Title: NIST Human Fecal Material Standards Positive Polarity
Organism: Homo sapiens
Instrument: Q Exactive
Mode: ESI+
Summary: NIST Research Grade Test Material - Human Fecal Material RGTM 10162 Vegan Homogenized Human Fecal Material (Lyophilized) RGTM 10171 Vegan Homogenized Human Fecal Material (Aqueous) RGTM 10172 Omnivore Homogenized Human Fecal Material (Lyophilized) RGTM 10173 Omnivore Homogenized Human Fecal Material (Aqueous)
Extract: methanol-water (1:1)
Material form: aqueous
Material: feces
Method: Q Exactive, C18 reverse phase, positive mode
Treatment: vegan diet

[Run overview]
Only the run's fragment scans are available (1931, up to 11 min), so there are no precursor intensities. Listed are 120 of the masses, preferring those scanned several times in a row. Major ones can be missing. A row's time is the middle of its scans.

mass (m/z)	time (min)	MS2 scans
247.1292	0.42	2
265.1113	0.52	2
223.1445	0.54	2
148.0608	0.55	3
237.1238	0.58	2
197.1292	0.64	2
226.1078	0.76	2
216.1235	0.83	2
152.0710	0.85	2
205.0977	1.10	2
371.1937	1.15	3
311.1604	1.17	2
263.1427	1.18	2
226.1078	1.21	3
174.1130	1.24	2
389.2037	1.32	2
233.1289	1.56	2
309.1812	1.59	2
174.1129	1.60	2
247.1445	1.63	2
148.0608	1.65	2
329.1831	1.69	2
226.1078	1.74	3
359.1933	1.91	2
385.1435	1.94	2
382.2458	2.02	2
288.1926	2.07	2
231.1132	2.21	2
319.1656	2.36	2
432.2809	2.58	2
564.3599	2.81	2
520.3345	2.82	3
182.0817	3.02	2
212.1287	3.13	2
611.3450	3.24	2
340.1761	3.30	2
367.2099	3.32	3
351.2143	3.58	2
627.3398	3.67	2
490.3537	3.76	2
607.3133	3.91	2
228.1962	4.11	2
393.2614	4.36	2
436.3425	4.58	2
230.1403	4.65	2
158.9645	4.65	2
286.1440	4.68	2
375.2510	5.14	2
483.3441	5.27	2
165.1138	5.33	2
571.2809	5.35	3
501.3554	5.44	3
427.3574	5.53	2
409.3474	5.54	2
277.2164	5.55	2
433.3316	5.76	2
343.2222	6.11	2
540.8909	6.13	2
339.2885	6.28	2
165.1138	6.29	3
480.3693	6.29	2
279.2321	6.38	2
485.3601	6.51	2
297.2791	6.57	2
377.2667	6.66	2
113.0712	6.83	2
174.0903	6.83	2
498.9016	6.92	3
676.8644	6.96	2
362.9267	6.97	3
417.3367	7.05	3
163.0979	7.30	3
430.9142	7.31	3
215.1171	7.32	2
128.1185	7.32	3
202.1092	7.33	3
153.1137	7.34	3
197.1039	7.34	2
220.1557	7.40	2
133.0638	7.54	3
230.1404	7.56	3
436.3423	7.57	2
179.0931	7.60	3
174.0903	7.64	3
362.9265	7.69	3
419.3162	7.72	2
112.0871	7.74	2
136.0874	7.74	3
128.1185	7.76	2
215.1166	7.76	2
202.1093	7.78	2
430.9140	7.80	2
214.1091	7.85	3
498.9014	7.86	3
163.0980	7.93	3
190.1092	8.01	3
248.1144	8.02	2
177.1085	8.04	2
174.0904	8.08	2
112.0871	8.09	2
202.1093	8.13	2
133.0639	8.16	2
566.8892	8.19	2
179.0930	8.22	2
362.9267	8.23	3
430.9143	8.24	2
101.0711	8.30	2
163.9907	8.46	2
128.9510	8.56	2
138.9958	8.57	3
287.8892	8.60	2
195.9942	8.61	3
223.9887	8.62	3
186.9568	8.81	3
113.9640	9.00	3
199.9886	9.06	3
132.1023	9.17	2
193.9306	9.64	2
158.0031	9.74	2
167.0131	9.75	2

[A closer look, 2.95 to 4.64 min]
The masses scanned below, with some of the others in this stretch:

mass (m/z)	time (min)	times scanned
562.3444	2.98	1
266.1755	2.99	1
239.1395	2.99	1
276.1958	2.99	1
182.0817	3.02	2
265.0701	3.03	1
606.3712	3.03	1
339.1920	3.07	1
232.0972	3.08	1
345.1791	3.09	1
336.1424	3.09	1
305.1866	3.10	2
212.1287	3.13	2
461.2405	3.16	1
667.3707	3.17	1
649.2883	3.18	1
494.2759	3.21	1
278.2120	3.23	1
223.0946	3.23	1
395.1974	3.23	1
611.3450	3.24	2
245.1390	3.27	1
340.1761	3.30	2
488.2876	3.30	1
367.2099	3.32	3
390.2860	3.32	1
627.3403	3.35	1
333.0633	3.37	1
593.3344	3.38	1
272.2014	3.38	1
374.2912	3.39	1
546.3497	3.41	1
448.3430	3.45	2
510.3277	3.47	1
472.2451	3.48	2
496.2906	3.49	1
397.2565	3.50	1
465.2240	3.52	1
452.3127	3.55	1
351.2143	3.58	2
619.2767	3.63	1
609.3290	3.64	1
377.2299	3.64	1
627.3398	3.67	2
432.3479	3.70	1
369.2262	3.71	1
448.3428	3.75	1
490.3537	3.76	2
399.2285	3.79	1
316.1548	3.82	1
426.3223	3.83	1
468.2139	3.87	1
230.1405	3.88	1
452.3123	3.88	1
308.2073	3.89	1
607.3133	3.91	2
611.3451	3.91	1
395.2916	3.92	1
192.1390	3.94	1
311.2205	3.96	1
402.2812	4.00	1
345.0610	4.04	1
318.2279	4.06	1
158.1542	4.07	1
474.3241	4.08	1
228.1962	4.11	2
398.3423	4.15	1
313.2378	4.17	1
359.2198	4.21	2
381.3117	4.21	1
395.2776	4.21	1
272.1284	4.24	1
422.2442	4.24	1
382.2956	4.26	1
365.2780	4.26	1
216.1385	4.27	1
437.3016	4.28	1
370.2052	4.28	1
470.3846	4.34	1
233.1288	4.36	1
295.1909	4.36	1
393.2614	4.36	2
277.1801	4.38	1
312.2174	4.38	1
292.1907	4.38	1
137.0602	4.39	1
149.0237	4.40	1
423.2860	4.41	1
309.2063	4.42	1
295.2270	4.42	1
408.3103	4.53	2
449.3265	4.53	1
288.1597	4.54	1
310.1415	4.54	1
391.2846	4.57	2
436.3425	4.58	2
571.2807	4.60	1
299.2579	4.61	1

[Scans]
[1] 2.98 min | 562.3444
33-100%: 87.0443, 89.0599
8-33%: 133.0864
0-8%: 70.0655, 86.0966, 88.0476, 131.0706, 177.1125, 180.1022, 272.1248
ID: Likely formula C24H48O13 ([M+NH4]+, ion C24H52NO13+). Confidence 0.98.
Possible structures for C24H48O13 [M+NH4]+ (probability): CC(=O)OCCOCCOCCOCCOCCOCCOCCOCCOCCOCCOCCO (in silico) 0.22 | other 0.78
Fragment ions: 180.1022 C10H14NO2+ | 177.1125 C8H17O4+ | 133.0864 C6H13O3+ | 89.0599 C4H9O2+ | 87.0443 C4H7O2+

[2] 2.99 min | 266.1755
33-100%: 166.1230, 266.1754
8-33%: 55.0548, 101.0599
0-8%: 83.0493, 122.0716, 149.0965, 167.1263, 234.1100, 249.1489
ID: Ion formula C15H24NO3+; adduct and structure open. Confidence 0.98.
Fragment ions: 266.1754 C15H24NO3+ (precursor) | 249.1489 C15H21O3+ (loss of NH3) | 166.1230 C10H16NO+ | 149.0965 C10H13O+ | 101.0599 C5H9O2+ | 83.0493 C5H7O+ | 55.0548 C4H7+

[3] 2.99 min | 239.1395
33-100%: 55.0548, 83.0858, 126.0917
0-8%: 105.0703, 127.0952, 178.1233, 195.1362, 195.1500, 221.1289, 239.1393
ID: Ion formula C12H19N2O3+; adduct and structure open. Confidence 0.99.
Fragment ions: 239.1393 C12H19N2O3+ (precursor) | 195.1500 C11H19N2O+ (loss of CO2) | 178.1233 C11H16NO+ (loss of CH3NO2) | 126.0917 C7H12NO+ | 105.0703 C8H9+ | 83.0858 C6H11+ | 55.0548 C4H7+

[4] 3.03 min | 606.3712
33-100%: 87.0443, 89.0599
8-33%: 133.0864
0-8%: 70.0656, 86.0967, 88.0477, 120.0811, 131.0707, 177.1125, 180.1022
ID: Likely formula C26H52O14 ([M+NH4]+, ion C26H56NO14+). Confidence 0.98.
Possible structures for C26H52O14 [M+NH4]+ (probability): CC(=O)OCCOCCOCCOCCOCCOCCOCCOCCOCCOCCOCCOCCO (in silico) 0.23 | other 0.77
Fragment ions: 177.1125 C8H17O4+ | 133.0864 C6H13O3+ | 131.0707 C6H11O3+ | 89.0599 C4H9O2+ | 87.0443 C4H7O2+

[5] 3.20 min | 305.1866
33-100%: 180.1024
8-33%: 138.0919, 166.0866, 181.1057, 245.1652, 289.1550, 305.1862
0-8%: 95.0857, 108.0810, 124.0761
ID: Ion formula C17H25N2O3+; adduct and structure open. Confidence 0.98.
Fragment ions: 305.1862 C17H25N2O3+ (precursor) | 289.1550 C16H21N2O3+ (loss of CH4) | 245.1652 C15H21N2O+ (loss of C2H4O2) | 180.1024 C10H14NO2+ | 166.0866 C9H12NO2+ | 138.0919 C8H12NO+ | 124.0761 C7H10NO+ | 108.0810 C7H10N+ | 95.0857 C7H11+

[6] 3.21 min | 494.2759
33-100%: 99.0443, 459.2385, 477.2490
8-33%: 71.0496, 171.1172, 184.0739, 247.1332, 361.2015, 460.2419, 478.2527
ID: Likely formula C26H36O8 ([M+NH4]+, ion C26H40NO8+). Confidence 0.98.
Fragment ions: 477.2490 C26H37O8+ (loss of NH3) | 459.2385 C26H35O7+ (loss of H2O + NH3) | 361.2015 C21H29O5+ | 247.1332 C15H19O3+ | 171.1172 C13H15+ | 99.0443 C5H7O2+ | 71.0496 C4H7O+

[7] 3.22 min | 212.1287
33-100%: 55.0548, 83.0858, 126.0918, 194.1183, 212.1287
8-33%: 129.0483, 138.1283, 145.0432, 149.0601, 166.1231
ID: Ion formula C11H18NO3+; adduct and structure open. Confidence 1.00.
Fragment ions: 212.1287 C11H18NO3+ (precursor) | 194.1183 C11H16NO2+ (loss of H2O) | 166.1231 C10H16NO+ (loss of CH2O2) | 149.0601 C9H9O2+ | 138.1283 C9H16N+ (loss of C2H2O3) | 126.0918 C7H12NO+ (loss of C4H6O2) | 83.0858 C6H11+ | 55.0548 C4H7+

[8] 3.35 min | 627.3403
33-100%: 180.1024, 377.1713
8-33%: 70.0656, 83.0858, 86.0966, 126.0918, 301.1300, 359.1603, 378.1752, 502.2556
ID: Likely formula C33H46N4O8 ([M+H]+, ion C33H47N4O8+). Confidence 0.91.
Fragment ions: 502.2556 C26H36N3O7+ | 377.1713 C19H25N2O6+ | 359.1603 C19H23N2O5+ | 301.1300 C15H17N4O3+ | 180.1024 C10H14NO2+ | 126.0918 C7H12NO+ | 86.0966 C5H12N+ | 83.0858 C6H11+ | 70.0656 C4H8N+

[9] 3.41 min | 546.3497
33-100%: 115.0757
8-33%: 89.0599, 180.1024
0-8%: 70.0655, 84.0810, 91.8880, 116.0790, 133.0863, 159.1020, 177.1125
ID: Likely formula C24H48O12 ([M+NH4]+, ion C24H52NO12+). Confidence 0.94.
Possible structures for C24H48O12 [M+NH4]+ (probability): CC(C)C(=O)OCCOCCOCCOCCOCCOCCOCCOCCOCCOCCO 0.34 | CCCC(=O)OCCOCCOCCOCCOCCOCCOCCOCCOCCOCCO (in silico) 0.09 | C=COCCOCCOCCOCCOCCOCCOCCOCCOCCOCCOCCO 0.05 | other 0.52
Fragment ions: 180.1024 C10H14NO2+ | 133.0863 C6H13O3+ | 115.0757 C6H11O2+ | 89.0599 C4H9O2+

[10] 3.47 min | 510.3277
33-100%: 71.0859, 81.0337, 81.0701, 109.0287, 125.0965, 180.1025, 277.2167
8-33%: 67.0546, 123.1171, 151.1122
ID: Ion formula C24H48NO10+; adduct and structure open. Confidence 0.90.
Fragment ions: 277.2167 C18H29O2+ | 180.1025 C10H14NO2+ | 151.1122 C10H15O+ | 125.0965 C8H13O+ | 123.1171 C9H15+ | 109.0287 C6H5O2+ | 81.0701 C6H9+ | 81.0337 C5H5O+ | 71.0859 C5H11+ | 67.0546 C5H7+

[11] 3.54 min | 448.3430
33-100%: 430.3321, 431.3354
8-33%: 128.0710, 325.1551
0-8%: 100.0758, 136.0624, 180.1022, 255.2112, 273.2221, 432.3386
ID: Ion formula C27H46NO4+; adduct and structure open. Confidence 1.00.
Fragment ions: 430.3321 C27H44NO3+ (loss of H2O) | 128.0710 C6H10NO2+

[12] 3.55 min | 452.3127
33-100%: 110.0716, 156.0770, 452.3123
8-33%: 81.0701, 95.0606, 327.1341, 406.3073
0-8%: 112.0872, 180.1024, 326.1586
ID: Likely formula C24H41N3O5 ([M+H]+, ion C24H42N3O5+). Confidence 0.89.
Possible structures for C24H41N3O5 [M+H]+ (probability): O=C(O)CCCCCCCCCCCCCCCCC(=O)NC(Cc1cnc[nH]1)C(=O)O (in silico) 0.12 | O=C(CCCCCCCC1OC1CCCCCCCCO)NC(Cc1cnc[nH]1)C(=O)O (in silico) 0.04 | other 0.84
Fragment ions: 452.3123 C24H42N3O5+ (precursor) | 406.3073 C23H40N3O3+ (loss of CH2O2) | 180.1024 C10H14NO2+ | 156.0770 C6H10N3O2+ | 112.0872 C5H10N3+ | 110.0716 C5H8N3+ | 95.0606 C5H7N2+ | 81.0701 C6H9+

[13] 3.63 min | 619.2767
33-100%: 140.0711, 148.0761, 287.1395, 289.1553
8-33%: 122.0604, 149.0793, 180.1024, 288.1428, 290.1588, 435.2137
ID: Likely formula C33H38N4O8 ([M+H]+, ion C33H39N4O8+). Confidence 0.91.
Possible structures for C33H38N4O8 [M+H]+ (probability): C=CC1=C(C)C(Cc2[nH]c(C3c4[nH]c(CC5NC(=O)C(C)=C5CCO)c(C)c4C(=O)C3C(=O)O)c(CCC(=O)O)c2C)NC1=O (in silico) 0.19 | other 0.81
Fragment ions: 435.2137 C22H31N2O7+ | 289.1553 C16H21N2O3+ | 287.1395 C16H19N2O3+ | 180.1024 C10H14NO2+ | 148.0761 C9H10NO+ | 140.0711 C7H10NO2+ | 122.0604 C7H8NO+

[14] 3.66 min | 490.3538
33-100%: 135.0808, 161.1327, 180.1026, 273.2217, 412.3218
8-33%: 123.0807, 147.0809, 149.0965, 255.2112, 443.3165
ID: Ion formula C29H48NO5+; adduct and structure open. Confidence 0.97.
Fragment ions: 443.3165 C28H43O4+ (loss of CH5NO) | 412.3218 C27H42NO2+ (loss of C2H6O3) | 273.2217 C19H29O+ | 255.2112 C19H27+ | 180.1026 C10H14NO2+ | 161.1327 C12H17+ | 149.0965 C10H13O+ | 147.0809 C10H11O+ | 135.0808 C9H11O+ | 123.0807 C8H11O+

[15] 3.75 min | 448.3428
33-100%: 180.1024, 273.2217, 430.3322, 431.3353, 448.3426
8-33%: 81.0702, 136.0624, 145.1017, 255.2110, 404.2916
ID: Ion formula C27H46NO4+; adduct and structure open. Confidence 0.95.
Fragment ions: 448.3426 C27H46NO4+ (precursor) | 430.3322 C27H44NO3+ (loss of H2O) | 273.2217 C19H29O+ | 255.2110 C19H27+ | 180.1024 C10H14NO2+ | 145.1017 C11H13+ | 81.0702 C6H9+

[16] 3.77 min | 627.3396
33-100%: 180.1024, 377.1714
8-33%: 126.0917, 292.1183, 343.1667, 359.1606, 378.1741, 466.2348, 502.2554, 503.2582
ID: Likely formula C33H46N4O8 ([M+H]+, ion C33H47N4O8+). Confidence 0.96.
Fragment ions: 502.2554 C26H36N3O7+ | 466.2348 C26H32N3O5+ | 377.1714 C19H25N2O6+ | 359.1606 C19H23N2O5+ | 343.1667 C19H23N2O4+ | 292.1183 C15H18NO5+ | 180.1024 C10H14NO2+ | 126.0917 C7H12NO+

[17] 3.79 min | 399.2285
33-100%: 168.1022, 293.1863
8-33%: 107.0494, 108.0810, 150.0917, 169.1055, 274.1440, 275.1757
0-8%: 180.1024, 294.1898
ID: Likely formula C23H30N2O4 ([M+H]+, ion C23H31N2O4+). Confidence 0.85.
Fragment ions: 293.1863 C16H25N2O3+ | 275.1757 C16H23N2O2+ | 274.1440 C16H20NO3+ | 180.1024 C10H14NO2+ | 168.1022 C9H14NO2+ | 150.0917 C9H12NO+ | 108.0810 C7H10N+ | 107.0494 C7H7O+

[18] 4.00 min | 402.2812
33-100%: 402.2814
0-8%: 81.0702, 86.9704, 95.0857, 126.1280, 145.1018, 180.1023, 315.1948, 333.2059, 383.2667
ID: Best ion formula, uncertain: C22H38N2NaO3+. What was isolated is the M+1 isotope of that ion. Confidence 0.82.

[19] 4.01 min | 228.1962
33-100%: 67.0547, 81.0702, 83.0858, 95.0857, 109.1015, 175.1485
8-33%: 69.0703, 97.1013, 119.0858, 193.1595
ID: Ion formula C13H26NO2+; adduct and structure open. Confidence 1.00.
Fragment ions: 193.1595 C13H21O+ (loss of H2O + NH3) | 175.1485 C13H19+ (loss of 2 H2O + NH3) | 119.0858 C9H11+ | 109.1015 C8H13+ | 97.1013 C7H13+ | 95.0857 C7H11+ | 83.0858 C6H11+ | 81.0702 C6H9+ | 69.0703 C5H9+ | 67.0547 C5H7+

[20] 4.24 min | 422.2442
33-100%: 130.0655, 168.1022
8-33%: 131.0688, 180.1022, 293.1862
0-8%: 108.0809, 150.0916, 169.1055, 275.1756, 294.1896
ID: Likely formula C25H31N3O3 ([M+H]+, ion C25H32N3O3+). Confidence 0.90.
Fragment ions: 293.1862 C16H25N2O3+ | 180.1022 C10H14NO2+ | 168.1022 C9H14NO2+ | 130.0655 C9H8N+ | 108.0809 C7H10N+

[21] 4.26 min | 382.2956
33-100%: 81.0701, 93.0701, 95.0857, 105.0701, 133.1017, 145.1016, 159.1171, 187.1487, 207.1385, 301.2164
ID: Best ion formula, uncertain: C22H40NO4+. Confidence 0.80.
Fragment ions: 301.2164 C20H29O2+ | 207.1385 C13H19O2+ | 187.1487 C14H19+ | 159.1171 C12H15+ | 145.1016 C11H13+ | 133.1017 C10H13+ | 105.0701 C8H9+ | 95.0857 C7H11+ | 93.0701 C7H9+ | 81.0701 C6H9+

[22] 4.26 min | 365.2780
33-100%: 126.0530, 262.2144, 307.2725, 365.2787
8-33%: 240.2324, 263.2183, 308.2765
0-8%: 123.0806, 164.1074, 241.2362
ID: [M+Na]+ of C19H38N2O3: Lauramidopropyl betaine, CCCCCCCCCCCC(=O)NCCC[N+](C)(C)CC(=O)[O-], or an isomer much like it. Confidence 0.91. Class: Carboxylic acids and derivatives.
Fragment ions: 365.2787 C19H38N2NaO3+ (precursor) | 307.2725 C17H36N2NaO+ (loss of C2H2O2) | 262.2144 C15H29NNaO+ | 240.2324 C15H30NO+ | 164.1074 C10H14NO+ | 126.0530 C4H9NNaO2+ | 123.0806 C8H11O+

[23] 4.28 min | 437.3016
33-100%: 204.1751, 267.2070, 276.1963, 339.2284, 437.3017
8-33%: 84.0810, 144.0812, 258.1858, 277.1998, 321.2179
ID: Best ion formula, uncertain: C24H41N2O5+. Confidence 0.64.
Fragment ions: 437.3017 C24H41N2O5+ (precursor) | 339.2284 C18H31N2O4+ (loss of C6H10O) | 321.2179 C18H29N2O3+ | 276.1963 C17H26NO2+ | 267.2070 C15H27N2O2+ | 258.1858 C17H24NO+ | 204.1751 C14H22N+ | 144.0812 C10H10N+ | 84.0810 C5H10N+

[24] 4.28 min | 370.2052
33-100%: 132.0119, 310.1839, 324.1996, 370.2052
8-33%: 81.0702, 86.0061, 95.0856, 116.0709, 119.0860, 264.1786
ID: Likely formula C19H31NO4S ([M+H]+, ion C19H32NO4S+). Confidence 0.88. Class: Carboxylic acids and derivatives.
Fragment ions: 370.2052 C19H32NO4S+ (precursor) | 324.1996 C18H30NO2S+ (loss of CH2O2) | 310.1839 C17H28NO2S+ (loss of C2H4O2) | 264.1786 C16H26NS+ | 132.0119 C4H6NO2S+ | 119.0860 C9H11+ | 116.0709 C5H10NO2+ | 95.0856 C7H11+ | 86.0061 C3H4NS+ | 81.0702 C6H9+

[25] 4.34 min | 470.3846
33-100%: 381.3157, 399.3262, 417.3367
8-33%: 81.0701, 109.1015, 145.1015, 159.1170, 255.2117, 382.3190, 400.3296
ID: Likely formula C27H48O5 ([M+NH4]+, ion C27H52NO5+). Confidence 0.99.
Possible structures for C27H48O5 [M+NH4]+ (probability): 5beta-Bufol, CC(CCCC(C)(O)CO)C1CCC2C3C(O)CC4CC(O)CCC4(C)C3CC(O)C12C 0.14 | 5b-Cholestane-3a,7a,12a,24,25-pentol, CC(CCC(O)C(C)(C)O)C1CCC2C3C(O)CC4CC(O)CCC4(C)C3CC(O)C12C 0.08 | 5b-Cholestane-3a,7a,12a,23R,25-pentol, CC(CC(O)CC(C)(C)O)C1CCC2C3C(O)CC4CC(O)CCC4(C)C3CC(O)C12C 0.05 | 5beta-cholestane-3alpha,7alpha,12alpha,24,26-pentol, CC(CO)C(O)CCC(C)C1CCC2C3C(O)CC4CC(O)CCC4(C)C3CC(O)C12C 0.04 | other 0.69
Fragment ions: 417.3367 C27H45O3+ (loss of 2 H2O + NH3) | 399.3262 C27H43O2+ | 381.3157 C27H41O+ | 255.2117 C19H27+ | 159.1170 C12H15+ | 145.1015 C11H13+ | 109.1015 C8H13+ | 81.0701 C6H9+

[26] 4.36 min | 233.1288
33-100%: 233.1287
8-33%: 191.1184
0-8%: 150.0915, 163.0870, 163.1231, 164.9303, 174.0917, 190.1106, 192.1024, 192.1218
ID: Ion formula C13H17N2O2+; adduct and structure open. Confidence 1.00.
Fragment ions: 233.1287 C13H17N2O2+ (precursor) | 192.1024 C11H14NO2+ (loss of C2H3N) | 191.1184 C11H15N2O+ (loss of C2H2O) | 190.1106 C11H14N2O+• | 174.0917 C11H12NO+ (loss of C2H5NO) | 163.1231 C10H15N2+ (loss of C3H2O2) | 163.0870 C9H11N2O+ (loss of C4H6O) | 150.0915 C9H12NO+ (loss of C4H5NO)

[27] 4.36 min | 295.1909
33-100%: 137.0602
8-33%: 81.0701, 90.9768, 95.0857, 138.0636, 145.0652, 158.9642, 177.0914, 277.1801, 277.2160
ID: Tentatively 6-Gingerol, CCCCCC(O)CC(=O)CCc1ccc(O)c(OC)c1 or a related isomer (C17H26O4, [M+H]+). Confidence 0.64.
Possible structures for C17H26O4 [M+H]+ (probability): 6-Gingerol, CCCCCC(O)CC(=O)CCc1ccc(O)c(OC)c1 0.36 | Nordihydrocapsiate, COc1cc(COC(=O)CCCCCC(C)C)ccc1O 0.04 | other 0.60
Fragment ions: 277.1801 C17H25O3+ (loss of H2O) | 177.0914 C11H13O2+ | 145.0652 C10H9O+ | 137.0602 C8H9O2+ | 95.0857 C7H11+ | 81.0701 C6H9+

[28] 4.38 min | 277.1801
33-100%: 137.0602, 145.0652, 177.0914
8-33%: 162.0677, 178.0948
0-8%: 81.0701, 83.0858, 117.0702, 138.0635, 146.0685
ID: Comes out with scan 27, and together they fit one molecule, C17H26O4, as [M+H]+ there and [M+H-H2O]+ here. The ion is then C17H25O3+.
Fragment ions: 177.0914 C11H13O2+ | 145.0652 C10H9O+ | 137.0602 C8H9O2+ | 117.0702 C9H9+ | 83.0858 C6H11+

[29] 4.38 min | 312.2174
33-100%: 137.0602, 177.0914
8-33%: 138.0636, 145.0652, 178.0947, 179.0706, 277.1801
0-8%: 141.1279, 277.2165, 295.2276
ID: Appears at about the same time as scan 27, and the two masses fit one molecule, C17H26O4, as [M+H]+ there and [M+NH4]+ here. Tentative: 6-Gingerol (C17H26O4, [M+NH4]+), CCCCCC(O)CC(=O)CCc1ccc(O)c(OC)c1, or a close isomer.
Fragment ions: 145.0652 C10H9O+ | 137.0602 C8H9O2+

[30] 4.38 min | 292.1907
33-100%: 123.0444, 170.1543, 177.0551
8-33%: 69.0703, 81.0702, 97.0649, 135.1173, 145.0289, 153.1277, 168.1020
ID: Ion formula C17H26NO3+; adduct and structure open. Confidence 1.00.
Fragment ions: 177.0551 C10H9O3+ | 170.1543 C10H20NO+ | 168.1020 C9H14NO2+ | 153.1277 C10H17O+ | 145.0289 C9H5O2+ | 135.1173 C10H15+ | 123.0444 C7H7O2+ | 97.0649 C6H9O+ | 81.0702 C6H9+ | 69.0703 C5H9+

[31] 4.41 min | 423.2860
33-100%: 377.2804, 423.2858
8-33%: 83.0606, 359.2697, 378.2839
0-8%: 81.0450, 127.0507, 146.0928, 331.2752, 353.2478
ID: Likely formula C23H38N2O5 ([M+H]+, ion C23H39N2O5+). Confidence 0.88.
Fragment ions: 423.2858 C23H39N2O5+ (precursor) | 377.2804 C22H37N2O3+ (loss of CH2O2) | 359.2697 C22H35N2O2+ (loss of CH2O2 + H2O) | 331.2752 C21H35N2O+ (loss of C2H4O4) | 127.0507 C5H7N2O2+ | 83.0606 C4H7N2+ | 81.0450 C4H5N2+

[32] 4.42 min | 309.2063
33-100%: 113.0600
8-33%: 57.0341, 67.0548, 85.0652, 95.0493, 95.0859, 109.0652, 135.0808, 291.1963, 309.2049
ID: Ion formula C18H29O4+; adduct and structure open. Confidence 0.97.
Fragment ions: 309.2049 C18H29O4+ (precursor) | 291.1963 C18H27O3+ (loss of H2O) | 135.0808 C9H11O+ | 113.0600 C6H9O2+ | 109.0652 C7H9O+ | 95.0859 C7H11+ | 95.0493 C6H7O+ | 85.0652 C5H9O+ | 67.0548 C5H7+ | 57.0341 C3H5O+

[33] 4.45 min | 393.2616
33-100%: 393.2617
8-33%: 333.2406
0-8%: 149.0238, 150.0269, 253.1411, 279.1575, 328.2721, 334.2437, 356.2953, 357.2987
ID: Likely formula C21H38O5 ([M+Na]+, ion C21H38NaO5+). Confidence 0.94.
Fragment ions: 393.2617 C21H38NaO5+ (precursor) | 333.2406 C19H34NaO3+ (loss of C2H4O2) | 279.1575 C14H24NaO4+ | 253.1411 C12H22NaO4+

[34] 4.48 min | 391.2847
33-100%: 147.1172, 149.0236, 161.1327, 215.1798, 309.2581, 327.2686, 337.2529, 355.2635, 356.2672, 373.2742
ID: Level 2: 12-Ketolithocholic acid | C24H38O4 | [M+H]+ | C(CC(=O)O)C(C)C1CCC2C3CCC4CC(O)CCC4(C)C3CC(=O)C12C.
Fragment ions: 373.2742 C24H37O3+ (loss of H2O) | 355.2635 C24H35O2+ (loss of 2 H2O) | 337.2529 C24H33O+ (loss of 3 H2O) | 327.2686 C23H35O+ (loss of CH2O2 + H2O) | 309.2581 C23H33+ | 215.1798 C16H23+ | 161.1327 C12H17+ | 147.1172 C11H15+

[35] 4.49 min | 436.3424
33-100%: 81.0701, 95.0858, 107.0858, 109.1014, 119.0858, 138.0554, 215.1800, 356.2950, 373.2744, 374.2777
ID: Ion formula C26H46NO4+; adduct and structure open. Confidence 1.00.
Fragment ions: 373.2744 C24H37O3+ | 356.2950 C24H38NO+ | 215.1800 C16H23+ | 119.0858 C9H11+ | 109.1014 C8H13+ | 107.0858 C8H11+ | 95.0858 C7H11+ | 81.0701 C6H9+

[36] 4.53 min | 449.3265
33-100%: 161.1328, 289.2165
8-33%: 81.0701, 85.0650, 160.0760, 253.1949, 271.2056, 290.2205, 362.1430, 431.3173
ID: Ion formula C27H45O5+; adduct and structure open. Confidence 0.99.
Fragment ions: 431.3173 C27H43O4+ (loss of H2O) | 289.2165 C19H29O2+ | 271.2056 C19H27O+ | 161.1328 C12H17+ | 85.0650 C5H9O+ | 81.0701 C6H9+

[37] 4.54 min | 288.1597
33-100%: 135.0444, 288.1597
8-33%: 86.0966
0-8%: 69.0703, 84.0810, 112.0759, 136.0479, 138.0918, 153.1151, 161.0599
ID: [M+H]+, C17H21NO3, O=C(C=CCCc1ccc2c(c1)OCO2)N1CCCCC1, Piperanine [level 2].
Fragment ions: 288.1597 C17H22NO3+ (precursor) | 161.0599 C10H9O2+ | 138.0918 C8H12NO+ | 135.0444 C8H7O2+ methylenedioxybenzyl or methoxybenzoyl | 112.0759 C6H10NO+ | 86.0966 C5H12N+ | 84.0810 C5H10N+ tetrahydropyridinium (piperidine type) | 69.0703 C5H9+

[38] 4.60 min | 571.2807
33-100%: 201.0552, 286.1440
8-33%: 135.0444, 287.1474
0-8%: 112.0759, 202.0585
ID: Ion formula C34H39N2O6+; adduct and structure open. Confidence 1.00.
Fragment ions: 286.1440 C17H20NO3+ | 201.0552 C12H9O3+ | 135.0444 C8H7O2+

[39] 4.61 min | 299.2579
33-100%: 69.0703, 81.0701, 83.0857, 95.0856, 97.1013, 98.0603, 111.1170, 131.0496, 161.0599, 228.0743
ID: Ion formula C18H35O3+; adduct and structure open. Confidence 0.96.
Fragment ions: 111.1170 C8H15+ | 97.1013 C7H13+ | 95.0856 C7H11+ | 83.0857 C6H11+ | 81.0701 C6H9+ | 69.0703 C5H9+

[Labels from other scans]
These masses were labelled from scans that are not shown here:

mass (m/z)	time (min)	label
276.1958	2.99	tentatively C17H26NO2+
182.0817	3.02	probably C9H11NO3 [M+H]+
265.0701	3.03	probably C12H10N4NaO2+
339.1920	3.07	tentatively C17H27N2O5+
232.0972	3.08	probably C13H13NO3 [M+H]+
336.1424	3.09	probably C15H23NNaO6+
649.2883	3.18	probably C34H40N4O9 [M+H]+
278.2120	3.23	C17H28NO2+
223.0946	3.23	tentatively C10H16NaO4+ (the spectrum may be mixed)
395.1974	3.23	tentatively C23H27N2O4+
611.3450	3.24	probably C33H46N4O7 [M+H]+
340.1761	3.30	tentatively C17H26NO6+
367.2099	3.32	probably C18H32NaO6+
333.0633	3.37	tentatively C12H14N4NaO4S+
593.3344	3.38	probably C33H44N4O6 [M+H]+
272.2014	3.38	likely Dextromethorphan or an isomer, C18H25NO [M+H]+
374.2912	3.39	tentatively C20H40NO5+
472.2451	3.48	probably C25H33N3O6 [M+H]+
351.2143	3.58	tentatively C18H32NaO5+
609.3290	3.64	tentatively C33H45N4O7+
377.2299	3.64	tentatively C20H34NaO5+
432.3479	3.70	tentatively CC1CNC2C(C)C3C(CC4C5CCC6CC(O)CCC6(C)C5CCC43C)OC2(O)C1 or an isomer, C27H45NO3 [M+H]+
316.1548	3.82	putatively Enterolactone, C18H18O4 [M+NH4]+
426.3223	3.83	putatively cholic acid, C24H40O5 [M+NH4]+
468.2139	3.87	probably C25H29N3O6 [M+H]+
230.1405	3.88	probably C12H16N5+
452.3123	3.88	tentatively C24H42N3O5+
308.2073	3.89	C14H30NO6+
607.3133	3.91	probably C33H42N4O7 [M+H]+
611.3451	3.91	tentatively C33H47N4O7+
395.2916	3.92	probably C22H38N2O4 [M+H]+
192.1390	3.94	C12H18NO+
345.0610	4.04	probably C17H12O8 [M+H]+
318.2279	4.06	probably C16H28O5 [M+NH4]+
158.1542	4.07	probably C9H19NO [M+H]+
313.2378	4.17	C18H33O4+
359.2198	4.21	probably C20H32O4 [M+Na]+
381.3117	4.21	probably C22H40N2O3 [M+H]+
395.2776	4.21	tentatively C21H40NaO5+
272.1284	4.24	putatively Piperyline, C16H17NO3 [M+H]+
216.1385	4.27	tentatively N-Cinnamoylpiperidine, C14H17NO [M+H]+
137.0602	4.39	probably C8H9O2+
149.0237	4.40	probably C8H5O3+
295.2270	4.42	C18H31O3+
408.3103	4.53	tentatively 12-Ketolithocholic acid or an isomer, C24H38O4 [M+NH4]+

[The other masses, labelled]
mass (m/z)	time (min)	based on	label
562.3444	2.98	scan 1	probably C24H48O13 [M+NH4]+
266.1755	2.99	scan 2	C15H24NO3+
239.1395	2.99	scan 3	C12H19N2O3+
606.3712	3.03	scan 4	probably C26H52O14 [M+NH4]+
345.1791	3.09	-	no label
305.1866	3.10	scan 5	C17H25N2O3+
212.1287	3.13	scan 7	C11H18NO3+
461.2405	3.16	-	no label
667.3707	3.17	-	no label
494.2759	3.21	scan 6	probably C26H36O8 [M+NH4]+
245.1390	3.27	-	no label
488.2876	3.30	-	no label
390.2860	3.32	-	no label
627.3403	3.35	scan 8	probably C33H46N4O8 [M+H]+
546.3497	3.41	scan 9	probably C24H48O12 [M+NH4]+
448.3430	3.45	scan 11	C27H46NO4+
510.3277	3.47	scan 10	C24H48NO10+
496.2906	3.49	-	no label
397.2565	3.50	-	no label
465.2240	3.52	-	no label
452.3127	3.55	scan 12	probably C24H41N3O5 [M+H]+
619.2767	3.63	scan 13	probably C33H38N4O8 [M+H]+
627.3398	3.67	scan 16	probably C33H46N4O8 [M+H]+
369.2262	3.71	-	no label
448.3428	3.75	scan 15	C27H46NO4+
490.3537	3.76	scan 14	C29H48NO5+
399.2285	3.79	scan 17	probably C23H30N2O4 [M+H]+
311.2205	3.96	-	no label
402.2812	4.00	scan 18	perhaps an isotope peak of C22H38N2NaO3+
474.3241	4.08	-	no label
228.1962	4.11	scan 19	C13H26NO2+
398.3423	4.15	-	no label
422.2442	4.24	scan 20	probably C25H31N3O3 [M+H]+
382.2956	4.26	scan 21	tentatively C22H40NO4+
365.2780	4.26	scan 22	Lauramidopropyl betaine or an isomer, C19H38N2O3 [M+Na]+, usually a lab contaminant
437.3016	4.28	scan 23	tentatively C24H41N2O5+
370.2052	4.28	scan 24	probably C19H31NO4S [M+H]+
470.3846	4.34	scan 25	probably C27H48O5 [M+NH4]+
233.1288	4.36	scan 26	C13H17N2O2+
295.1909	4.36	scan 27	tentatively 6-Gingerol or an isomer, C17H26O4 [M+H]+
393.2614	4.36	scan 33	probably C21H38O5 [M+Na]+
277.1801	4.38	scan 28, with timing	probably [M+H-H2O]+ of the molecule that gives 295.1909 (tentatively 6-Gingerol or an isomer)
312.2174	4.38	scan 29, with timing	probably [M+NH4]+ of the molecule that gives 295.1909 (tentatively 6-Gingerol or an isomer)
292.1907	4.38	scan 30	C17H26NO3+
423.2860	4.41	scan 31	probably C23H38N2O5 [M+H]+
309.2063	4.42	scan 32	C18H29O4+
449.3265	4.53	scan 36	C27H45O5+
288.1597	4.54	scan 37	putatively Piperanine, C17H21NO3 [M+H]+
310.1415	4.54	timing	probably [M+Na]+ of the molecule that gives 288.1597 (putatively Piperanine)
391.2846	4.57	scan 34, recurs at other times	putatively 12-Ketolithocholic acid, C24H38O4 [M+H]+ (perhaps background, or a peak's tail)
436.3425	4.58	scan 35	C26H46NO4+
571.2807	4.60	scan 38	C34H39N2O6+
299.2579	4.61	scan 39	C18H35O3+

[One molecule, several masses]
- At 4.36 min, 3 masses probably come from one molecule, tentatively 6-Gingerol or an isomer (C17H26O4): 295.1909 [M+H]+, 312.2174 [M+NH4]+ and 277.1801 [M+H-H2O]+.
- At 4.54 min, 2 masses probably come from one molecule, putatively Piperanine (C17H21NO3): 288.1597 [M+H]+ and 310.1415 [M+Na]+.